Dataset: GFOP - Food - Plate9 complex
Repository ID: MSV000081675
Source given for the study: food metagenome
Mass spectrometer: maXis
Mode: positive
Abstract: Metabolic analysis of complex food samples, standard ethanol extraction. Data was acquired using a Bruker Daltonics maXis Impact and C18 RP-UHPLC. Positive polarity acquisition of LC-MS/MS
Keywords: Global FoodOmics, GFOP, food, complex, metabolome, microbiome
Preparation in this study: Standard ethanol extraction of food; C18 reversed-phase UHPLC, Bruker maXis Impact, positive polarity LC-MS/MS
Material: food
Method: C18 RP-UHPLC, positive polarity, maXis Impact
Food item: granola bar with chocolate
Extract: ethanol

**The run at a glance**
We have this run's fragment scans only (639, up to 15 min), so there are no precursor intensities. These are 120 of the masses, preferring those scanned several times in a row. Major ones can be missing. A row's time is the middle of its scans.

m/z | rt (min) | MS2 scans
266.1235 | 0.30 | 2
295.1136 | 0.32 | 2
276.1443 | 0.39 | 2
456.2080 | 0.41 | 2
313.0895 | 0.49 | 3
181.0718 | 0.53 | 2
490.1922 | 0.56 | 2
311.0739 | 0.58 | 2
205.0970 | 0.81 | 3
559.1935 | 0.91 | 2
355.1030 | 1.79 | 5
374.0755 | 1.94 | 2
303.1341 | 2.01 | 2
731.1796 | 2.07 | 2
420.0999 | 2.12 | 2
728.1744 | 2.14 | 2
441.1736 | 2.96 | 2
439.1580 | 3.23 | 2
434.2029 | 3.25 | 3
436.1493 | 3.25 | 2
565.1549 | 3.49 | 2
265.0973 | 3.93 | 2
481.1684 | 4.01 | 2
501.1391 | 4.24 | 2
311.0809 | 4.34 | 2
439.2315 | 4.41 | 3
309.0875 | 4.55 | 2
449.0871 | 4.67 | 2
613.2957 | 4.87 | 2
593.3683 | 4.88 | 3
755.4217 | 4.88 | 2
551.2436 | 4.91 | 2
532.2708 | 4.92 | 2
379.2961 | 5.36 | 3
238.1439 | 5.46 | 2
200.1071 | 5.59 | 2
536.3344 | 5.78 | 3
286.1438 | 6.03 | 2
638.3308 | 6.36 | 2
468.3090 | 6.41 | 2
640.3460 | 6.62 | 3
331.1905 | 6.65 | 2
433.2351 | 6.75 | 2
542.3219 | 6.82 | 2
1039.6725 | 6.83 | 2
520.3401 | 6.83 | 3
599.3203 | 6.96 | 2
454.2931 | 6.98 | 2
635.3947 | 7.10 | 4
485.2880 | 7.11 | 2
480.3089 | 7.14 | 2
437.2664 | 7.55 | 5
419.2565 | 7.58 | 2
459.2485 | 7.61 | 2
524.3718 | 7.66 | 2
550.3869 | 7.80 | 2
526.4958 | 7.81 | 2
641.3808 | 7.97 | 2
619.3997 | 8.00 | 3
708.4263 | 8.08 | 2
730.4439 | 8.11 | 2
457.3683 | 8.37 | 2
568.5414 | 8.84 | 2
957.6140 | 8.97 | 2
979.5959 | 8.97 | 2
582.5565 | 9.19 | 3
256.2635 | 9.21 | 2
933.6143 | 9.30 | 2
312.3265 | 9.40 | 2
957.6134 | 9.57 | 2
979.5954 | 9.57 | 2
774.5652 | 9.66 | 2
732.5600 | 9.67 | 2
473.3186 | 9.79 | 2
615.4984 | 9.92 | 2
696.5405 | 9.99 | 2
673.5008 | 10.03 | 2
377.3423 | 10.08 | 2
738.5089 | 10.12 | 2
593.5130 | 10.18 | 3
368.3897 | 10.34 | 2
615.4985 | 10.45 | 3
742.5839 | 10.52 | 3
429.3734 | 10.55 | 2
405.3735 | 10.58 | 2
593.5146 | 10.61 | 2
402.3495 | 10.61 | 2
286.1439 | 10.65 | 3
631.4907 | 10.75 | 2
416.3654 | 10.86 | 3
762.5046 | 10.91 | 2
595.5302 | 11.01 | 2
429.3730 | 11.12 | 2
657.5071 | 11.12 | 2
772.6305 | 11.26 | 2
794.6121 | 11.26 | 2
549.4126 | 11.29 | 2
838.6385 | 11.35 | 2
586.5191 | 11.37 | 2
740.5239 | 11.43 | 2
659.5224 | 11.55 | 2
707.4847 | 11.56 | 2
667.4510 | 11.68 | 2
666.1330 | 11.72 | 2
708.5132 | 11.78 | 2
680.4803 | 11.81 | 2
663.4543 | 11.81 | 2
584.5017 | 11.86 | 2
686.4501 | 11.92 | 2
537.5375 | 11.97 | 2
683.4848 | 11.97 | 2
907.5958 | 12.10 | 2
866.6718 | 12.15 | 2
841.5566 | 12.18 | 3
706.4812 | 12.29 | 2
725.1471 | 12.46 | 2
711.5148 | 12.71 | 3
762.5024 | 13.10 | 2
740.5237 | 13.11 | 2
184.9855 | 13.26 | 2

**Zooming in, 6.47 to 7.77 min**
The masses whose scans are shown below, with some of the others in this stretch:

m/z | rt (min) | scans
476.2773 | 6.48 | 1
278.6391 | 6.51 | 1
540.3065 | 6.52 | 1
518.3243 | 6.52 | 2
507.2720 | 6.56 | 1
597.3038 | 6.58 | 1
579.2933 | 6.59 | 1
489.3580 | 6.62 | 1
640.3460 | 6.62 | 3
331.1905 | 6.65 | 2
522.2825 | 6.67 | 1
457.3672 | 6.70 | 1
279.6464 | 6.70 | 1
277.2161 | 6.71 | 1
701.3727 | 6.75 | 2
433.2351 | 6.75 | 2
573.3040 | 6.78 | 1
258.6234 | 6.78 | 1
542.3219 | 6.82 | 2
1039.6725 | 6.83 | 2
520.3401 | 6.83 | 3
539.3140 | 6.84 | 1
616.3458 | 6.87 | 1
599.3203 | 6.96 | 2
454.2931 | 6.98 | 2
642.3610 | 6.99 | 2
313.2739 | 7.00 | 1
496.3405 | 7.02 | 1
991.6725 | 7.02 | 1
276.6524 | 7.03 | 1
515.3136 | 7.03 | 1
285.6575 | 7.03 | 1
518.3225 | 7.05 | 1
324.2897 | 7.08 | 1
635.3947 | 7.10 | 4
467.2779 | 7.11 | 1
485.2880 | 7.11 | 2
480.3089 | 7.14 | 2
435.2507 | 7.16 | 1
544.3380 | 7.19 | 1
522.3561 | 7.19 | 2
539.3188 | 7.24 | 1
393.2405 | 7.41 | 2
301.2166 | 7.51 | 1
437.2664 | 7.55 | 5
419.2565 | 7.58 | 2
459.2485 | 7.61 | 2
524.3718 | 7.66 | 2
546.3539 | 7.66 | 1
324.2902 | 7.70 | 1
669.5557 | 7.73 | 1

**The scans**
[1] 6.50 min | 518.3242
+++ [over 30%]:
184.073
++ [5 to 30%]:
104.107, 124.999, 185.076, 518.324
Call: Fragments are those of a lysophosphatidylcholine. Mass fits LPC 18:3, C26H48NO7P, as [M+H]+.
Fragment ions: m/z 518.324 precursor; m/z 184.073 C5H15NO4P+; m/z 124.999 C2H6O4P+; m/z 104.107 C5H14NO+

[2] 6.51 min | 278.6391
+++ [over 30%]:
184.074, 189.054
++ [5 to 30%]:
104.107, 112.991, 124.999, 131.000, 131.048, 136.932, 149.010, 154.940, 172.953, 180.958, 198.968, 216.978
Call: Formula: undetermined. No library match.

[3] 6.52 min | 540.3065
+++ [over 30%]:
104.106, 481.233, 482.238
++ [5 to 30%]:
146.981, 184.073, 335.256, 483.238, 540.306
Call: Appears at about the same time as scan 1, and the two masses fit one molecule, C26H48NO7P, as [M+H]+ there and [M+Na]+ here. The ion is then C26H48NNaO7P+.
Fragment ions: m/z 540.306 precursor; m/z 481.233 C23H39NaO7P+ (C3H9N lost); m/z 146.981 C2H5NaO4P+; m/z 104.106 C5H14NO+

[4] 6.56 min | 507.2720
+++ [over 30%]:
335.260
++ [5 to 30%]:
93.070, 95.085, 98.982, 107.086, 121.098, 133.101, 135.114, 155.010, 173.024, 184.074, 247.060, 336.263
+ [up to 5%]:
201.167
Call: Best ion formula, uncertain: C24H44O9P+. The call may need more than this one scan.

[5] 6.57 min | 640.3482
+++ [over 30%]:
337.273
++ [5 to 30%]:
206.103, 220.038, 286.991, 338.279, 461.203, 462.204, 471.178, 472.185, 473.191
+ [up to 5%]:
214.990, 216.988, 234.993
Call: Best ion formula, uncertain: C29H55NO12P+. (p = 0.82).
Candidates for C29H54NO12P [M+H]+, with the chance of each: 0.08 CCCCCC=CCC=CCCCCCCCC(=O)OCC(O)COP(=O)(O)OCCNCC1(O)OCC(O)C(O)C1O; 0.07 CCCCCC=CCC=CCCCCCCCC(=O)OC(CO)COP(=O)(O)OCCNCC1(O)OCC(O)C(O)C1O; 0.04 Hexosyl LPE 18:2, CCCCCC=CCC=CCCCCCCCC(=O)OC(CO)COP(=O)(O)OCCNC1OC(CO)C(O)C(O)C1O; 0.81 something else
Fragment ions: m/z 337.273 C21H37O3+; m/z 216.988 C7H6O6P+

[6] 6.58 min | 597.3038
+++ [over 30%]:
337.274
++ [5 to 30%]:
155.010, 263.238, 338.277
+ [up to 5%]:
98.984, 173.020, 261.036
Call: A weak lead: LPI 18:2, C27H49O12P, [M+H]+. (p = 0.67).
Fragment ions: m/z 337.274 C21H37O3+; m/z 261.036 C6H14O9P+; m/z 173.020 C3H10O6P+; m/z 155.010 C3H8O5P+; m/z 98.984 H4O4P+

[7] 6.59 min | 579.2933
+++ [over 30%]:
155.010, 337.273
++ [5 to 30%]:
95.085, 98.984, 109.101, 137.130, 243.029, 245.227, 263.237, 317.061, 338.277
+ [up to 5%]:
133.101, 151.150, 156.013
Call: Elutes with scan 6, and together they fit one molecule, C27H49O12P, as [M+H]+ there and [M+H-H2O]+ here. That would make the ion C27H48O11P+.
Fragment ions: m/z 337.273 C21H37O3+; m/z 263.237 C18H31O+; m/z 245.227 C18H29+; m/z 243.029 C13H7O5+; m/z 155.010 C3H8O5P+; m/z 133.101 C10H13+; m/z 109.101 C8H13+; m/z 98.984 H4O4P+; m/z 95.085 C7H11+

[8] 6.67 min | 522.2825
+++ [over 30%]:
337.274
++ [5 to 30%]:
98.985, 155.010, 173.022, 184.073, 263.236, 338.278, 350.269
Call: Probably LPS 18:2, C24H44NO9P, as [M+H]+. (p = 0.72).
Fragment ions: m/z 350.269 C21H36NO3+; m/z 337.274 C21H37O3+; m/z 263.236 C18H31O+; m/z 184.073 C5H15NO4P+; m/z 155.010 C3H8O5P+; m/z 98.985 H4O4P+

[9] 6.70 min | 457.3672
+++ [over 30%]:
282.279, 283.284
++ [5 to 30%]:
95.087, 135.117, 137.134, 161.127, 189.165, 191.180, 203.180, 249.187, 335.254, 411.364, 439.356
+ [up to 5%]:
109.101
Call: Ion formula C30H49O3+; adduct and structure open. Much of the strong signal is not assigned to this ion.

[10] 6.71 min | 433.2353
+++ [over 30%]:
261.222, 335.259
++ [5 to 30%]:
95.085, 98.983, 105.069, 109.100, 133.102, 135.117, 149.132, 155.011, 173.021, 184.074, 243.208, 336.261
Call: Likely formula C21H37O7P ([M+H]+, ion C21H38O7P+). (p = 0.88). Likely class: Glycerophospholipids.
Fragment ions: m/z 335.259 C21H35O3+ (H3PO4 lost); m/z 261.222 C18H29O+; m/z 173.021 C3H10O6P+; m/z 155.011 C3H8O5P+; m/z 149.132 C11H17+; m/z 135.117 C10H15+; m/z 98.983 H4O4P+; m/z 95.085 C7H11+

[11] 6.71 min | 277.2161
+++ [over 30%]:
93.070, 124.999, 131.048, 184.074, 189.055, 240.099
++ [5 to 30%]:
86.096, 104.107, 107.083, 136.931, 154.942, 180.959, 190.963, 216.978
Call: Fragments with one fitting formula: 93.070 C7H9+, 86.096 C5H12N+. Formula: undetermined. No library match.

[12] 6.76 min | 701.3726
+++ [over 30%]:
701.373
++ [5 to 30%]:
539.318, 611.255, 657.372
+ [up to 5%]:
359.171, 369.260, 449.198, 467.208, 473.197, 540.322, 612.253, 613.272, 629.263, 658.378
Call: Neutral losses: C6H10O5 to 539.318. Formula: undetermined. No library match.

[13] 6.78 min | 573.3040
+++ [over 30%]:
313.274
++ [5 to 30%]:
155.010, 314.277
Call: Probably LPI 16:0, C25H49O12P, as [M+H]+. (p = 0.90).
Fragment ions: m/z 313.274 C19H37O3+; m/z 155.010 C3H8O5P+

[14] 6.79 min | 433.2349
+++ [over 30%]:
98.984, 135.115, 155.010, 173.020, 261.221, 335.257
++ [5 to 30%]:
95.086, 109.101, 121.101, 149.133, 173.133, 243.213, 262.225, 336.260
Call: Likely formula C21H37O7P ([M+H]+, ion C21H38O7P+). (p = 0.89).
Fragment ions: m/z 335.257 C21H35O3+ (H3PO4 lost); m/z 261.221 C18H29O+; m/z 173.133 C13H17+; m/z 173.020 C3H10O6P+; m/z 155.010 C3H8O5P+; m/z 149.133 C11H17+; m/z 121.101 C9H13+; m/z 109.101 C8H13+; m/z 98.984 H4O4P+; m/z 95.086 C7H11+

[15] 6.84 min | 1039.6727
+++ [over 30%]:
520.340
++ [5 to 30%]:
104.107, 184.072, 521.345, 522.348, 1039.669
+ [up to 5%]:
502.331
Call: Best ion formula, uncertain: C52H101N2O14P2+. Much of the strong signal is not assigned to this ion.

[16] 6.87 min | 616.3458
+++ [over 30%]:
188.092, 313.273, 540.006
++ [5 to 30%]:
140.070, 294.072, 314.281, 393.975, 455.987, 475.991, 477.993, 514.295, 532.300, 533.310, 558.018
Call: Likely formula C27H54NO12P ([M+H]+, ion C27H55NO12P+).

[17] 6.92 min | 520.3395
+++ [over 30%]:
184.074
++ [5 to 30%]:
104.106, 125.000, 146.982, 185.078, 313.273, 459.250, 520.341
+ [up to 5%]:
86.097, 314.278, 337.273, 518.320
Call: A weak lead: LPC 18:2, C26H50NO7P, [M+H]+. (p = 0.54).
Fragment ions: m/z 520.341 precursor; m/z 337.273 C21H37O3+; m/z 313.273 C19H37O3+; m/z 184.074 C5H15NO4P+; m/z 125.000 C2H6O4P+; m/z 104.106 C5H14NO+; m/z 86.097 C5H12N+

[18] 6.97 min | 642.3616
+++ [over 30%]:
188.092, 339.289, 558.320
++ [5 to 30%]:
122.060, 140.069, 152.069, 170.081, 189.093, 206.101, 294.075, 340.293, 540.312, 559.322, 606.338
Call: Fragments with one fitting formula: 170.081 C8H12NO3+, 122.060 C7H8NO+. Formula: undetermined. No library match.

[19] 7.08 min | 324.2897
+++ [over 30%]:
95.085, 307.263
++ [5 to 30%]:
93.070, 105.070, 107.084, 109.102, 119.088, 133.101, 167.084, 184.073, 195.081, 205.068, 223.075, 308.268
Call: Best ion formula, uncertain: C20H38NO2+. The call may need more than this one scan.

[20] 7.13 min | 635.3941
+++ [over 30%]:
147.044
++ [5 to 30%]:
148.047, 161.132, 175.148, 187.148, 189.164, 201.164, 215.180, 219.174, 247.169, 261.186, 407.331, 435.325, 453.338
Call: Likely formula C39H54O7 ([M+H]+, ion C39H55O7+). (p = 0.98).
Candidates for C39H54O7 [M+H]+, with the chance of each: 0.07 3-O-Coumaroylarjunolic acid, CC1(C)CCC2(C(=O)O)CCC3(C)C(=CCC4C5(C)CC(O)C(OC(=O)C=Cc6ccc(O)cc6)C(C)(CO)C5CCC43C)C2C1; 0.05 3-O-trans-p-coumaroyltormentic acid, CC1CCC2(C(=O)O)CCC3(C)C(=CCC4C5(C)CC(O)C(OC(=O)C=Cc6ccc(O)cc6)C(C)(C)C5CCC43C)C2C1(C)O; 0.04 3-O-Coumaroylasiatic acid, CC1CCC2(C(=O)O)CCC3(C)C(=CCC4C5(C)CC(O)C(OC(=O)C=Cc6ccc(O)cc6)C(C)(CO)C5CCC43C)C2C1C; 0.04 CC1(C)CCC2(C(=O)O)CCC3(C)C(=CCC4C5(C)CC(O)C(O)C(C)(COC(=O)C=Cc6ccc(O)cc6)C5CCC43C)C2C1; 0.80 something else
Fragment ions: m/z 435.325 C30H43O2+; m/z 407.331 C29H43O+; m/z 261.186 C17H25O2+; m/z 247.169 C16H23O2+; m/z 219.174 C15H23O+; m/z 215.180 C16H23+; m/z 201.164 C15H21+; m/z 189.164 C14H21+; m/z 187.148 C14H19+; m/z 175.148 C13H19+; m/z 161.132 C12H17+; m/z 147.044 C9H7O2+

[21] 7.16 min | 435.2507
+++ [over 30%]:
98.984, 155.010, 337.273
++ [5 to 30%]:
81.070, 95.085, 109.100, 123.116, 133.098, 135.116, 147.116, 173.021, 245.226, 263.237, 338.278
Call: A weak lead: LPA 18:2, C21H39O7P, [M+H]+. (p = 0.58).
Fragment ions: m/z 337.273 C21H37O3+ (H3PO4 lost); m/z 263.237 C18H31O+; m/z 245.226 C18H29+; m/z 173.021 C3H10O6P+; m/z 155.010 C3H8O5P+; m/z 147.116 C11H15+; m/z 135.116 C10H15+; m/z 123.116 C9H15+; m/z 109.100 C8H13+; m/z 98.984 H4O4P+; m/z 95.085 C7H11+; m/z 81.070 C6H9+

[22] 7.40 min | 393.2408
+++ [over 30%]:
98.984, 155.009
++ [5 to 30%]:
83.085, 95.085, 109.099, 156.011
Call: Best ion formula, uncertain: C19H38O6P+. The call may need more than this one scan.

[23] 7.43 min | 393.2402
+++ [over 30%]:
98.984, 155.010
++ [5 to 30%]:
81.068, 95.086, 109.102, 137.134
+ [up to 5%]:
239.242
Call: Ion formula C19H38O6P+; adduct and structure open. (p = 0.99). Likely class: Glycerophospholipids.
Fragment ions: m/z 155.010 C3H8O5P+; m/z 98.984 H4O4P+; m/z 95.086 C7H11+

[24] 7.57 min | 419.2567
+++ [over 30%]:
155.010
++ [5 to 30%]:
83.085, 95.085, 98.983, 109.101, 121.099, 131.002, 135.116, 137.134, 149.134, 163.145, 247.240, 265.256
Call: Ion formula C21H40O6P+; adduct and structure open. (p = 0.95). Likely class: Glycerophospholipids.
Fragment ions: m/z 247.240 C18H31+; m/z 155.010 C3H8O5P+; m/z 135.116 C10H15+; m/z 109.101 C8H13+; m/z 95.085 C7H11+; m/z 83.085 C6H11+

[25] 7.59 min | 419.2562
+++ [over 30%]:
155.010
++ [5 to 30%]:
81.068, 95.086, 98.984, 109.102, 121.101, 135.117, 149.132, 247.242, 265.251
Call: [M+H]+ of C21H39O6P; a weak lead is CPA(18:1(9Z)/0:0), CCCCCCCCC=CCCCCCCCC(=O)OCC1COP(=O)(O)O1 or something close to it. (p = 0.50). Likely class: Glycerophospholipids.
Fragment ions: m/z 265.251 C18H33O+; m/z 247.242 C18H31+; m/z 155.010 C3H8O5P+; m/z 149.132 C11H17+; m/z 135.117 C10H15+; m/z 121.101 C9H13+; m/z 109.102 C8H13+; m/z 98.984 H4O4P+

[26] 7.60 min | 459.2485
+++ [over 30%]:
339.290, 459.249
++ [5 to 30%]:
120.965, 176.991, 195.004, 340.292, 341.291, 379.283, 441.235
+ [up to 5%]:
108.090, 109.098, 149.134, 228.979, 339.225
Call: Ion formula C21H41NaO7P+; adduct and structure open.

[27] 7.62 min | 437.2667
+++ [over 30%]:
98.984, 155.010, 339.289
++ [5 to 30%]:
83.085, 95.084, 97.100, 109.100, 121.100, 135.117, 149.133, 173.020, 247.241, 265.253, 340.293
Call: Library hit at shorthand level: LPA 18:1 | C21H41O7P | [M+H]+.
Fragment ions: m/z 339.289 C21H39O3+ (H3PO4 lost); m/z 247.241 C18H31+; m/z 173.020 C3H10O6P+; m/z 155.010 C3H8O5P+; m/z 149.133 C11H17+; m/z 135.117 C10H15+; m/z 121.100 C9H13+; m/z 98.984 H4O4P+; m/z 97.100 C7H13+; m/z 95.084 C7H11+; m/z 83.085 C6H11+

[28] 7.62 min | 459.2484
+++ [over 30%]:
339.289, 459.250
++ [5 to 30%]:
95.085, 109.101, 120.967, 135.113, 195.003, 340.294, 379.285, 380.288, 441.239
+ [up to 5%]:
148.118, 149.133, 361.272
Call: Appears at about the same time as scan 27, and the two masses fit one molecule, C21H41O7P, as [M+H]+ there and [M+Na]+ here. So this ion is probably C21H41NaO7P+.

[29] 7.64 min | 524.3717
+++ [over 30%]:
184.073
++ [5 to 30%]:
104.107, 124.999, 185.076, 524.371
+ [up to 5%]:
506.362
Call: [M+H]+ of LPC 18:0, C26H54NO7P (rule-based lipid annotation).
Fragment ions: m/z 524.371 precursor; m/z 184.073 C5H15NO4P+; m/z 124.999 C2H6O4P+; m/z 104.107 C5H14NO+

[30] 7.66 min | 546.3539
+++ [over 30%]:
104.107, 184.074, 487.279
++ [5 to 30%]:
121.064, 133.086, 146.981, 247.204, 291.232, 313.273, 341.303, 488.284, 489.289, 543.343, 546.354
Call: Elutes with scan 29, and the two masses fit one molecule, C26H54NO7P, as [M+H]+ there and [M+Na]+ here. A weak lead: LPC 18:0, C26H54NO7P, [M+Na]+. (p = 0.52).
Fragment ions: m/z 546.354 precursor; m/z 487.279 C23H45NaO7P+ (C3H9N lost); m/z 341.303 C21H41O3+; m/z 313.273 C19H37O3+; m/z 291.232 C19H31O2+; m/z 247.204 C15H28NaO+; m/z 146.981 C2H5NaO4P+; m/z 121.064 C8H9O+; m/z 104.107 C5H14NO+

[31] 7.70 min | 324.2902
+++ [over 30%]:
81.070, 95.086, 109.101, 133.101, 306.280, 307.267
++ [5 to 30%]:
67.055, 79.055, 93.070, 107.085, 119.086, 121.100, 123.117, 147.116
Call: Ion formula C20H38NO2+; adduct and structure open. (p = 1.00).
Fragment ions: m/z 147.116 C11H15+; m/z 133.101 C10H13+; m/z 123.117 C9H15+; m/z 119.086 C9H11+; m/z 109.101 C8H13+; m/z 107.085 C8H11+; m/z 95.086 C7H11+; m/z 93.070 C7H9+; m/z 81.070 C6H9+; m/z 79.055 C6H7+; m/z 67.055 C5H7+

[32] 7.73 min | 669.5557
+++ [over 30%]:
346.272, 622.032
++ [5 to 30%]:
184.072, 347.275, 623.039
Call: Best ion formula, uncertain: C40H74N2NaO4+. (p = 0.76)

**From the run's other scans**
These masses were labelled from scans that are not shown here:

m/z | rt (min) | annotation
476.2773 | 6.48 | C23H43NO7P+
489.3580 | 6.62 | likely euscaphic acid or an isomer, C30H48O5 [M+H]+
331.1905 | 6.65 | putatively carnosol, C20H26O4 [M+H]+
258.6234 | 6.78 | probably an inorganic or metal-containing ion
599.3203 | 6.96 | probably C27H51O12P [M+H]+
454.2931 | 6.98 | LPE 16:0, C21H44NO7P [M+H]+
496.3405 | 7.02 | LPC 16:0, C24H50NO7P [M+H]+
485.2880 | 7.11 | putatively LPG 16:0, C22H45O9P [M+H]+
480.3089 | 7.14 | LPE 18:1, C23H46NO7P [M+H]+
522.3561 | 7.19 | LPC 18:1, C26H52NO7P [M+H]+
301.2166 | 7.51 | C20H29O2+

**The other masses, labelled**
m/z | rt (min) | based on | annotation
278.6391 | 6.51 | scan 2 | unassigned
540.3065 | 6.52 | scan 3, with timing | probably [M+Na]+ of the molecule that gives 518.3243 (LPC 18:3)
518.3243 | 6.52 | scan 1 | LPC 18:3, C26H48NO7P [M+H]+
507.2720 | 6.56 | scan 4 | tentatively C24H44O9P+
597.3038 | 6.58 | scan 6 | tentatively LPI 18:2, C27H49O12P [M+H]+
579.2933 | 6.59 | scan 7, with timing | probably [M+H-H2O]+ of the molecule that gives 597.3038 (tentatively LPI 18:2)
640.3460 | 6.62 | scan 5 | tentatively C29H55NO12P+
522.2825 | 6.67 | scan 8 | likely LPS 18:2, C24H44NO9P [M+H]+
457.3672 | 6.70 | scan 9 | probably C30H49O3+ (the spectrum may be mixed)
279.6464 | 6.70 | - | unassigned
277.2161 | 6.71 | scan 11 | unassigned
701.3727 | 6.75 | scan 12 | unassigned
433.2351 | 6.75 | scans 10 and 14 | probably C21H37O7P [M+H]+
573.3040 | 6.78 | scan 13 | likely LPI 16:0, C25H49O12P [M+H]+
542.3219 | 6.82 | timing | probably [M+Na]+ of the molecule that gives 520.3401 (tentatively LPC 18:2)
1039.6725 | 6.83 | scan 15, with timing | probably [2M+H]+ of the molecule that gives 520.3401 (tentatively LPC 18:2)
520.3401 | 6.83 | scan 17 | tentatively LPC 18:2, C26H50NO7P [M+H]+
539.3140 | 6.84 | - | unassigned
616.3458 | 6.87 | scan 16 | probably C27H54NO12P [M+H]+
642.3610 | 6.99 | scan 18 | unassigned
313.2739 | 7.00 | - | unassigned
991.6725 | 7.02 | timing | probably [2M+H]+ of the molecule that gives 496.3405 (LPC 16:0)
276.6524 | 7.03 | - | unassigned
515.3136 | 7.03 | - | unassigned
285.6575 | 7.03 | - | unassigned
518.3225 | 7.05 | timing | probably [M+Na]+ of the molecule that gives 496.3405 (LPC 16:0)
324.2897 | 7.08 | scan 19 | tentatively C20H38NO2+
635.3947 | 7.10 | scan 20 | probably C39H54O7 [M+H]+
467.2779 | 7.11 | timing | probably [M+H-H2O]+ of the molecule that gives 485.2880 (putatively LPG 16:0)
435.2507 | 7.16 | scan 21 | tentatively LPA 18:2, C21H39O7P [M+H]+
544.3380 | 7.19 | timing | probably [M+Na]+ of the molecule that gives 522.3561 (LPC 18:1)
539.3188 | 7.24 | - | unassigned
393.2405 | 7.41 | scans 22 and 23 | tentatively C19H38O6P+
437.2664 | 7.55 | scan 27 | putatively LPA 18:1, C21H41O7P [M+H]+
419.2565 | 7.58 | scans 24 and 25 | tentatively CPA(18:1(9Z)/0:0) or an isomer, C21H39O6P [M+H]+
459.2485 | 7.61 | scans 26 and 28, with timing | probably [M+Na]+ of the molecule that gives 437.2664 (putatively LPA 18:1)
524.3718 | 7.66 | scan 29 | LPC 18:0, C26H54NO7P [M+H]+
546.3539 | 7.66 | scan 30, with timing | probably [M+Na]+ of the molecule that gives 524.3718 (LPC 18:0)
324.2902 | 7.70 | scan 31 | C20H38NO2+
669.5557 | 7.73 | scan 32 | tentatively C40H74N2NaO4+

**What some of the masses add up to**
- At 6.52 min, 2 masses probably come from one molecule, LPC 18:3 (C26H48NO7P): 518.3243 [M+H]+ and 540.3065 [M+Na]+.
- At 6.58 min, 2 masses probably come from one molecule, tentatively LPI 18:2 (C27H49O12P): 597.3038 [M+H]+ and 579.2933 [M+H-H2O]+.
- At 6.83 min, 3 masses probably come from one molecule, tentatively LPC 18:2 (C26H50NO7P): 520.3401 [M+H]+, 542.3219 [M+Na]+ and 1039.6725 [2M+H]+.
- At 7.02 min, 3 masses probably come from one molecule, LPC 16:0 (C24H50NO7P): 496.3405 [M+H]+, 518.3225 [M+Na]+ and 991.6725 [2M+H]+.
- At 7.11 min, 2 masses probably come from one molecule, putatively LPG 16:0 (C22H45O9P): 485.2880 [M+H]+ and 467.2779 [M+H-H2O]+.
- At 7.19 min, 2 masses probably come from one molecule, LPC 18:1 (C26H52NO7P): 522.3561 [M+H]+ and 544.3380 [M+Na]+.
- At 7.55 min, 2 masses probably come from one molecule, putatively LPA 18:1 (C21H41O7P): 437.2664 [M+H]+ and 459.2485 [M+Na]+.
- At 7.66 min, 2 masses probably come from one molecule, LPC 18:0 (C26H54NO7P): 524.3718 [M+H]+ and 546.3539 [M+Na]+.